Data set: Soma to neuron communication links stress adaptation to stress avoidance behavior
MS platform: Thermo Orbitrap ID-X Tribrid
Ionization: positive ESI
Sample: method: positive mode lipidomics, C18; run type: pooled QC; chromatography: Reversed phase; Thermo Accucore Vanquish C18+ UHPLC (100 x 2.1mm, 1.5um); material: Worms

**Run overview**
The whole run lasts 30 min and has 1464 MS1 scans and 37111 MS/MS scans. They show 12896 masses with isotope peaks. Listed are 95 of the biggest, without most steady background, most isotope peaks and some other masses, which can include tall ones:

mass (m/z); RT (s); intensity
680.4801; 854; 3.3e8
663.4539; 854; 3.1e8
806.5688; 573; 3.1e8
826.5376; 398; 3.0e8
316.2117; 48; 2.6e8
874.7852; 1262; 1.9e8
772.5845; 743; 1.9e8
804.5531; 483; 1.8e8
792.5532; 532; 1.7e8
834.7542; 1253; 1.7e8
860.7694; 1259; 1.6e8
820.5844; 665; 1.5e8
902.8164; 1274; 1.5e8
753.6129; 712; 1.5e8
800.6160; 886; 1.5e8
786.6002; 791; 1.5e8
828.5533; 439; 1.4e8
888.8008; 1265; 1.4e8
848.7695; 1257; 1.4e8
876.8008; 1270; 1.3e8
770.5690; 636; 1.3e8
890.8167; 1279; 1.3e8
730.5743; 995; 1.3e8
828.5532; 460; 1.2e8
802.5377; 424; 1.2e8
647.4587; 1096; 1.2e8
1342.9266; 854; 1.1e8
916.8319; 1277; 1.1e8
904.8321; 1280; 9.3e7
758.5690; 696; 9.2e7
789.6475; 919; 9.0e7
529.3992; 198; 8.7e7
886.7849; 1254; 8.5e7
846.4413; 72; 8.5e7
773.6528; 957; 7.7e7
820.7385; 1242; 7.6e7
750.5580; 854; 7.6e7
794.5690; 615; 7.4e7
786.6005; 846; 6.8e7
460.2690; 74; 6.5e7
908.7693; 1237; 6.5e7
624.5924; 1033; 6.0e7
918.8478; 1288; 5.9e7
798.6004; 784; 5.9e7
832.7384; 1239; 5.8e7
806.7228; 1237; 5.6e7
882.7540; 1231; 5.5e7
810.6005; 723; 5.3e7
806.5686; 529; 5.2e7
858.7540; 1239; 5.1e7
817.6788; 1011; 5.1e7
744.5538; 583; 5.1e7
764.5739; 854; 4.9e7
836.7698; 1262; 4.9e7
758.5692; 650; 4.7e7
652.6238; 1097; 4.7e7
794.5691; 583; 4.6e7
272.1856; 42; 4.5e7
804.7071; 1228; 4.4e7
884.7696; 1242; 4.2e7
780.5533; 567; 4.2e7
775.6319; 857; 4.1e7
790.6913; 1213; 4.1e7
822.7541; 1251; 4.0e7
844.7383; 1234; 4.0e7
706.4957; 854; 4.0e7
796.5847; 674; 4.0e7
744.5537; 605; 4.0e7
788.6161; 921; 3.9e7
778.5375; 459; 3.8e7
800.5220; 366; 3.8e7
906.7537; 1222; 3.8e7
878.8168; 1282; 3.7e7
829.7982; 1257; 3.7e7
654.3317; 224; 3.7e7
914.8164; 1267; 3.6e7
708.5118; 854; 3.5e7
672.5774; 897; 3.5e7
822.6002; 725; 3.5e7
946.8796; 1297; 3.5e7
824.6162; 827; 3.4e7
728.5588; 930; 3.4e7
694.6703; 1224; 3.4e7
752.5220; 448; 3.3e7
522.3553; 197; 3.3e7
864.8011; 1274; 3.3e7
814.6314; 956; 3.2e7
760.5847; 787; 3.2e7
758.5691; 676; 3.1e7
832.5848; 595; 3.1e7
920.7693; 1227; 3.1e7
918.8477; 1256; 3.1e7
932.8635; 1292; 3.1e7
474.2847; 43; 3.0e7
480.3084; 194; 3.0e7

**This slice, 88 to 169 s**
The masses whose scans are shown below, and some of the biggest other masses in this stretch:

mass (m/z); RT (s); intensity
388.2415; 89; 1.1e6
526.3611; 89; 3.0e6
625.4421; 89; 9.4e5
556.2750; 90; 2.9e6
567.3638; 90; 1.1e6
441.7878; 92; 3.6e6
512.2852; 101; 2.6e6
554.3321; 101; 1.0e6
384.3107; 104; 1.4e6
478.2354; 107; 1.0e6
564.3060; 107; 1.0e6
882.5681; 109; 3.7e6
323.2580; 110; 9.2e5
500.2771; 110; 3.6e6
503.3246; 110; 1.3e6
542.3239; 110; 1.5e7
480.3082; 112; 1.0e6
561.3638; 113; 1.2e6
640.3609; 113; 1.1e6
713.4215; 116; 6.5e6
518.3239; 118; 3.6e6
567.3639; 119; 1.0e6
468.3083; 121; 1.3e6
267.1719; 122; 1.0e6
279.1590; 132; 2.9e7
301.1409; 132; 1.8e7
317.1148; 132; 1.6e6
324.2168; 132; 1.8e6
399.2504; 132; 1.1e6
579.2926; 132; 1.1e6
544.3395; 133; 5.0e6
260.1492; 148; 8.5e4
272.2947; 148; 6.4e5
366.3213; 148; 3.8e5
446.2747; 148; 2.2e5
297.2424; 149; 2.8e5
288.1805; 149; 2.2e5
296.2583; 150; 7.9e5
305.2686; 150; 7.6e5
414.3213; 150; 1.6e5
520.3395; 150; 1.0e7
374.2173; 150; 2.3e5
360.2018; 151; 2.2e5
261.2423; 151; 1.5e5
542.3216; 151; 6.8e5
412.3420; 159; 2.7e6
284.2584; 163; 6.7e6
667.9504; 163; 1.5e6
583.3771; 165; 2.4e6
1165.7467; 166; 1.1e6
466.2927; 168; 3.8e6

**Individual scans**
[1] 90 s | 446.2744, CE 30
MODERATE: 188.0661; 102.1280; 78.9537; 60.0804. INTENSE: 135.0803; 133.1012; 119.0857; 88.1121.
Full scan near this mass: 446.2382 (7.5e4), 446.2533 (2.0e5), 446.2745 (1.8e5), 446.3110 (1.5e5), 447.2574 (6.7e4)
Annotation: C22H40NO8+; most likely C22H39NO8 as [M+H]+. No structure assigned. This scan alone may not settle the call. (p = 0.84) The spectrum may be mixed.
Peak formulas, by exact mass: 135.0803: C9H11O+ | 133.1012: C10H13+ | 119.0857: C9H11+ | 102.1280: C6H16N+ | 88.1121: C5H14N+ | 60.0804: C3H10N+

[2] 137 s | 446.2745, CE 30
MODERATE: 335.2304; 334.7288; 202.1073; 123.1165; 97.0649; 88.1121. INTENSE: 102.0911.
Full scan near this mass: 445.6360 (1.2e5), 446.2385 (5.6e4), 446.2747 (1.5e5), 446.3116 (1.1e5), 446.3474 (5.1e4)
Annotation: By mass alone: 123.1165 C9H15+, 102.0911 C5H12NO+, 97.0649 C6H9O+, 88.1121 C5H14N+. The spectrum may be mixed.

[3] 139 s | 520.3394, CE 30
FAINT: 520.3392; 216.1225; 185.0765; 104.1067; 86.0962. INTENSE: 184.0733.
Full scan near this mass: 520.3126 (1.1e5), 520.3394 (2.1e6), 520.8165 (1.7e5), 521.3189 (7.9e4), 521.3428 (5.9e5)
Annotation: Likely the lipid LPC 18:2 (C26H50NO7P, [M+H]+). (p = 0.84).
Peak formulas, by exact mass: 520.3392: C26H51NO7P+ (precursor) | 184.0733: C5H15NO4P+

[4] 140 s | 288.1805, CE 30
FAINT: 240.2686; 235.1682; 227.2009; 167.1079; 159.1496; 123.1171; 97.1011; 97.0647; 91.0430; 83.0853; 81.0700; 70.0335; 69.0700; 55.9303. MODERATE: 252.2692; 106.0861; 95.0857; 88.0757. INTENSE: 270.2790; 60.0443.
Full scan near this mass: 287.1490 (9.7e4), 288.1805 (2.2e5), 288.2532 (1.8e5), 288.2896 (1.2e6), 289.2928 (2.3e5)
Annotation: Tentative composition C14H26NO5+. This scan alone may not settle the call. The spectrum may be mixed.

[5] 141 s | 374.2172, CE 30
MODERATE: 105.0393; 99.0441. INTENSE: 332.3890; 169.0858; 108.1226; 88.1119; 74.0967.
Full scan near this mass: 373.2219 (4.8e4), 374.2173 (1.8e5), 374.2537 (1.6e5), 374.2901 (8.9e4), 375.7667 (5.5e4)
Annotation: Tentative composition C18H32NO7+. This scan alone may not settle the call. (p = 0.74) The spectrum may be mixed.
Peak formulas, by exact mass: 169.0858: C9H13O3+ | 99.0441: C5H7O2+ | 88.1119: C5H14N+ | 74.0967: C4H12N+

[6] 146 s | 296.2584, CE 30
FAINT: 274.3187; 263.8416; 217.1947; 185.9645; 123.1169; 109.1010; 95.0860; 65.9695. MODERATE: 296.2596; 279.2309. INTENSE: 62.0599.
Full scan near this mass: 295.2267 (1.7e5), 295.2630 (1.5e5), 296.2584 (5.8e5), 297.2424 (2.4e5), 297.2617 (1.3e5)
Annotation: N-acylethanolamine; NAE 16:2; C18H33NO2; [M+H]+.
Peak formulas, by exact mass: 296.2596: C18H34NO2+ (precursor) | 279.2309: C18H31O2+ (NH3 lost) | 217.1947: C16H25+ | 123.1169: C9H15+ | 109.1010: C8H13+ | 95.0860: C7H11+ | 62.0599: C2H8NO+

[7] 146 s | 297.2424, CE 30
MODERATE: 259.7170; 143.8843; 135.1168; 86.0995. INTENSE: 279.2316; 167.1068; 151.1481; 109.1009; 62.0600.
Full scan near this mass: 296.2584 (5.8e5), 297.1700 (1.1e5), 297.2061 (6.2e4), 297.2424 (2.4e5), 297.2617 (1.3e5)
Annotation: Tentative composition C18H33O3+. (p = 0.89) The spectrum may be mixed.
Peak formulas, by exact mass: 279.2316: C18H31O2+ (H2O lost) | 167.1068: C10H15O2+ | 151.1481: C11H19+ | 135.1168: C10H15+ | 109.1009: C8H13+

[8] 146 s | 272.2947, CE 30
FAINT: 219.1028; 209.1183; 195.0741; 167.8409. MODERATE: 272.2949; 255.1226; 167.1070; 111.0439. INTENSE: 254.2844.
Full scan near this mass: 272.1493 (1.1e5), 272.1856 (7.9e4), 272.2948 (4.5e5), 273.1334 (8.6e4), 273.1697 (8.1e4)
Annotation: C17H38NO+; most likely C17H37NO as [M+H]+. No structure assigned. (p = 0.97).
Peak formulas, by exact mass: 272.2949: C17H38NO+ (precursor) | 254.2844: C17H36N+ (H2O lost)

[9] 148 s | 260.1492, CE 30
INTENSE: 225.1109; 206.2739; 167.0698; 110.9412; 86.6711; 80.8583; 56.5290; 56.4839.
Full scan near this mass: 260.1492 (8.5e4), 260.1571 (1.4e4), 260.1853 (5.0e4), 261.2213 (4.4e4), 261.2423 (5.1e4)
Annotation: Ion formula C12H22NO5+; adduct and structure open. Much of the strong signal is not assigned to this ion.

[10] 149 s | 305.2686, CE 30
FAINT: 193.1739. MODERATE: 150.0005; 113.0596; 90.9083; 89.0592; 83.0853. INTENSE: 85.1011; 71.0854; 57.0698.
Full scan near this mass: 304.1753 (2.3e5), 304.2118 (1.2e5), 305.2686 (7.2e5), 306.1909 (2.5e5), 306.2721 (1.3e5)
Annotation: C17H37O4+; most likely C17H36O4 as [M+H]+. No structure assigned. (p = 0.98).
Structure candidates for C17H36O4 [M+H]+, most likely first: 2-[2-(2-undecoxyethoxy)ethoxy]ethanol, CCCCCCCCCCCOCCOCCOCCO 0.17 | 2-[2-[2-(8-methyldecoxy)ethoxy]ethoxy]ethanol, CCC(C)CCCCCCCOCCOCCOCCO 0.13 | something else 0.70
Peak formulas, by exact mass: 113.0596: C6H9O2+ | 85.1011: C6H13+ | 83.0853: C6H11+ | 71.0854: C5H11+ | 57.0698: C4H9+

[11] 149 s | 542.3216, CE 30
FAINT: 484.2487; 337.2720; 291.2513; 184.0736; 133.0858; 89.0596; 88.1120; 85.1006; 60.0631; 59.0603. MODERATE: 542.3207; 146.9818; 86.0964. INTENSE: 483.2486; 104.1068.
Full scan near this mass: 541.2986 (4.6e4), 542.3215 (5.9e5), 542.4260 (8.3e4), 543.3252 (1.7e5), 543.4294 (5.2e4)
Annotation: Elutes with scan 3, and the two masses fit one molecule, C26H50NO7P, as [M+H]+ there and [M+Na]+ here. So this ion is probably C26H50NNaO7P+.
Peak formulas, by exact mass: 542.3207: C26H50NNaO7P+ (precursor) | 483.2486: C23H41NaO7P+ (C3H9N lost) | 146.9818: C2H5NaO4P+ | 104.1068: C5H14NO+ | 88.1120: C5H14N+ | 86.0964: C5H12N+ | 85.1006: C6H13+

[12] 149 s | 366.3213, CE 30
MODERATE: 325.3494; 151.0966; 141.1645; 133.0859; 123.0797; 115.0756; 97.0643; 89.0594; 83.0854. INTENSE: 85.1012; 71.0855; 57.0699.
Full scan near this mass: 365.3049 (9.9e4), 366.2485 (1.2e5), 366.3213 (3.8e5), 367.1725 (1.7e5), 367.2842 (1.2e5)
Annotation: C19H44NO5+; most likely C19H40O5 as [M+NH4]+. No structure assigned. (p = 0.95).
Structure candidates for C19H40O5 [M+NH4]+, most likely first: 2-[2-[2-(2-undecoxyethoxy)ethoxy]ethoxy]ethanol, CCCCCCCCCCCOCCOCCOCCOCCO 0.11 | CCCCCCCCCCOCC(C)OCCOCCOCCO (in silico) 0.06 | 2-[2-[2-[2-(3-methyldecoxy)ethoxy]ethoxy]ethoxy]ethanol, CCCCCCCC(C)CCOCCOCCOCCOCCO 0.05 | 2-[2-[2-[2-(4-methyldecoxy)ethoxy]ethoxy]ethoxy]ethanol, CCCCCCC(C)CCCOCCOCCOCCOCCO 0.04 | something else 0.74
Peak formulas, by exact mass: 151.0966: C6H15O4+ | 141.1645: C10H21+ | 123.0797: C8H11O+ | 115.0756: C6H11O2+ | 97.0643: C6H9O+ | 85.1012: C6H13+ | 83.0854: C6H11+ | 71.0855: C5H11+ | 57.0699: C4H9+

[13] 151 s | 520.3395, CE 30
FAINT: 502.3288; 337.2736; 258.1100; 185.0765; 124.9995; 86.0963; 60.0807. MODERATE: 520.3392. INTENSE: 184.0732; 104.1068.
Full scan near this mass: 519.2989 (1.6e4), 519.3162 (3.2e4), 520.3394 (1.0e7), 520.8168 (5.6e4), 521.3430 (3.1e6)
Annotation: [M+H]+ of LPC 18:2, C26H50NO7P (rule-based lipid annotation).
Peak formulas, by exact mass: 520.3392: C26H51NO7P+ (precursor) | 502.3288: C26H49NO6P+ (H2O lost) | 184.0732: C5H15NO4P+ | 104.1068: C5H14NO+ | 86.0963: C5H12N+

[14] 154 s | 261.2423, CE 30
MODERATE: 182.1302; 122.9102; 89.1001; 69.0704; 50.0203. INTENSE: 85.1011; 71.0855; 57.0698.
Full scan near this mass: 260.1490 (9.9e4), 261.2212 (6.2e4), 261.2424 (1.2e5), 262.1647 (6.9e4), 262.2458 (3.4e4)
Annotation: C15H33O3+; most likely C15H32O3 as [M+H]+. No structure assigned. (p = 0.92).
Peak formulas, by exact mass: 85.1011: C6H13+ | 71.0855: C5H11+ | 69.0704: C5H9+ | 57.0698: C4H9+

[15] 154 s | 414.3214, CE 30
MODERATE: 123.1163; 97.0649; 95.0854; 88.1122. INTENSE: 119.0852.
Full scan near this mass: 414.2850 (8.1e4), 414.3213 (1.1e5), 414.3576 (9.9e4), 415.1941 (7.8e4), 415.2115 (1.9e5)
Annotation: Ion formula C23H44NO5+; adduct and structure open. (p = 0.90).
Peak formulas, by exact mass: 123.1163: C9H15+ | 119.0852: C9H11+ | 97.0649: C6H9O+ | 95.0854: C7H11+ | 88.1122: C5H14N+

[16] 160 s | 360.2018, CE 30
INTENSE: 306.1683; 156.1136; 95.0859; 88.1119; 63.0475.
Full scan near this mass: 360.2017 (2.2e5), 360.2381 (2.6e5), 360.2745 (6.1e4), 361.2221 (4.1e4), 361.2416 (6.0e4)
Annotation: Tentative composition C17H30NO7+. Another ion of the same compound would help confirm this. (p = 0.89) The spectrum may be mixed.
Peak formulas, by exact mass: 95.0859: C7H11+ | 88.1119: C5H14N+

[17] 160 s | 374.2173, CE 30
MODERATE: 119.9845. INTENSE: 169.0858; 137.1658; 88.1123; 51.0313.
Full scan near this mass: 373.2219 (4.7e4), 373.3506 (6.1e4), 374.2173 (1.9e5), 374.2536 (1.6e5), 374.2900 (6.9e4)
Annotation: Tentative composition C18H32NO7+. This scan alone may not settle the call. (p = 0.86) The spectrum may be mixed.
Peak formulas, by exact mass: 169.0858: C9H13O3+ | 88.1123: C5H14N+

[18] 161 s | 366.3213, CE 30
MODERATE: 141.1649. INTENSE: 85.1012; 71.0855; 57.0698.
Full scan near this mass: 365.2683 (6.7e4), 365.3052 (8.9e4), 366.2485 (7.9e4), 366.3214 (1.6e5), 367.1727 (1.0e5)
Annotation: Tentative composition C19H44NO5+. (p = 0.66) The spectrum may be mixed.
Peak formulas, by exact mass: 85.1012: C6H13+ | 71.0855: C5H11+ | 57.0698: C4H9+

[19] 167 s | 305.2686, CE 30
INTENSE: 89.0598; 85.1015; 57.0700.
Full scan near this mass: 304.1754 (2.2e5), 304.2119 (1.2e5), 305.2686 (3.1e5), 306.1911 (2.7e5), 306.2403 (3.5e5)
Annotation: C17H37O4+; most likely C17H36O4 as [M+H]+. No structure assigned. (p = 1.00).
Structure candidates for C17H36O4 [M+H]+, most likely first: 2-[2-(2-undecoxyethoxy)ethoxy]ethanol, CCCCCCCCCCCOCCOCCOCCO 0.49 | something else 0.51
Peak formulas, by exact mass: 85.1015: C6H13+ | 57.0700: C4H9+

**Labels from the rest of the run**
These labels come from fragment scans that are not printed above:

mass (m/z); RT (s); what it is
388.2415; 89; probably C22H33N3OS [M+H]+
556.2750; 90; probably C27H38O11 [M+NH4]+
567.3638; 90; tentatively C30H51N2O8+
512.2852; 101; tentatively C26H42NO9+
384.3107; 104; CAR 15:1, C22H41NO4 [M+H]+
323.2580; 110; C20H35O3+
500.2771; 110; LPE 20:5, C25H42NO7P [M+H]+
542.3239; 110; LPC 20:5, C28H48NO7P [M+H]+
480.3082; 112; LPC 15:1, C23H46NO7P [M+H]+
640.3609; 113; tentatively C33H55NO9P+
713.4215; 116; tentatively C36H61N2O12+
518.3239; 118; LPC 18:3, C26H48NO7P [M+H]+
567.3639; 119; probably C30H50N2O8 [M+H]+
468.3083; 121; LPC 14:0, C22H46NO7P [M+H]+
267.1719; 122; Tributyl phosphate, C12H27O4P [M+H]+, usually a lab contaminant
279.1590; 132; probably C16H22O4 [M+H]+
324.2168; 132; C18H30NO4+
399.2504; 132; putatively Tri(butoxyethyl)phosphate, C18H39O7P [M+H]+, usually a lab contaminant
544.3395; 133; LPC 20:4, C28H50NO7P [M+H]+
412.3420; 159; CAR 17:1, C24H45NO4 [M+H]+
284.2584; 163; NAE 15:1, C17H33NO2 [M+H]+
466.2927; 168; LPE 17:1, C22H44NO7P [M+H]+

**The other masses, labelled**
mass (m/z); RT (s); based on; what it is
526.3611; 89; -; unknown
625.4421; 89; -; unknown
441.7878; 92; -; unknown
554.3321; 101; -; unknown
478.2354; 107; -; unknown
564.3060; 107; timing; probably [M+Na]+ of the molecule that gives 542.3239 (LPC 20:5)
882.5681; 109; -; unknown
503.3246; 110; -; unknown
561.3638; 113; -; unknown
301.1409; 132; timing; probably [M+Na]+ of the molecule that gives 279.1590 (C16H22O4)
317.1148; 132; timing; probably [M+K]+ of the molecule that gives 279.1590 (C16H22O4)
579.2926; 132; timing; probably [2M+Na]+ of the molecule that gives 279.1590 (C16H22O4)
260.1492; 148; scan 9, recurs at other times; probably C12H22NO5+ (the spectrum may be mixed) (perhaps background, or a peak's tail)
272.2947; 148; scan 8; probably C17H37NO [M+H]+
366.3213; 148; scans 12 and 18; probably C19H40O5 [M+NH4]+
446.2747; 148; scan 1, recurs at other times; probably C22H39NO8 [M+H]+ (the spectrum may be mixed) (perhaps background, or a peak's tail)
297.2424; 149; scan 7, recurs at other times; tentatively C18H33O3+ (the spectrum may be mixed) (perhaps background, or a peak's tail)
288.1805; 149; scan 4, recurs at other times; tentatively C14H26NO5+ (the spectrum may be mixed) (perhaps background, or a peak's tail)
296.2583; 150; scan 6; NAE 16:2, C18H33NO2 [M+H]+
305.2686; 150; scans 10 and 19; probably C17H36O4 [M+H]+
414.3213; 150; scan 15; C23H44NO5+
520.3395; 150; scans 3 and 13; likely LPC 18:2, C26H50NO7P [M+H]+
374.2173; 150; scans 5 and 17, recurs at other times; tentatively C18H32NO7+ (the spectrum may be mixed) (perhaps background, or a peak's tail)
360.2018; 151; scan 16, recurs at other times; tentatively C17H30NO7+ (the spectrum may be mixed) (perhaps background, or a peak's tail)
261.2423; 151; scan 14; probably C15H32O3 [M+H]+
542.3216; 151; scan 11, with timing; probably [M+Na]+ of the molecule that gives 520.3395 (likely LPC 18:2)
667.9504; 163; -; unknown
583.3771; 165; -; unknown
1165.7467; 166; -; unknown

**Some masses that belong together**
- At 110 s, 2 masses probably come from one molecule, LPC 20:5 (C28H48NO7P): 542.3239 [M+H]+ and 564.3060 [M+Na]+.
- At 132 s, 4 masses probably come from one molecule, C16H22O4: 279.1590 [M+H]+, 301.1409 [M+Na]+, 317.1148 [M+K]+ and 579.2926 [2M+Na]+.
- At 150 s, 2 masses probably come from one molecule, likely LPC 18:2 (C26H50NO7P): 520.3395 [M+H]+ and 542.3216 [M+Na]+.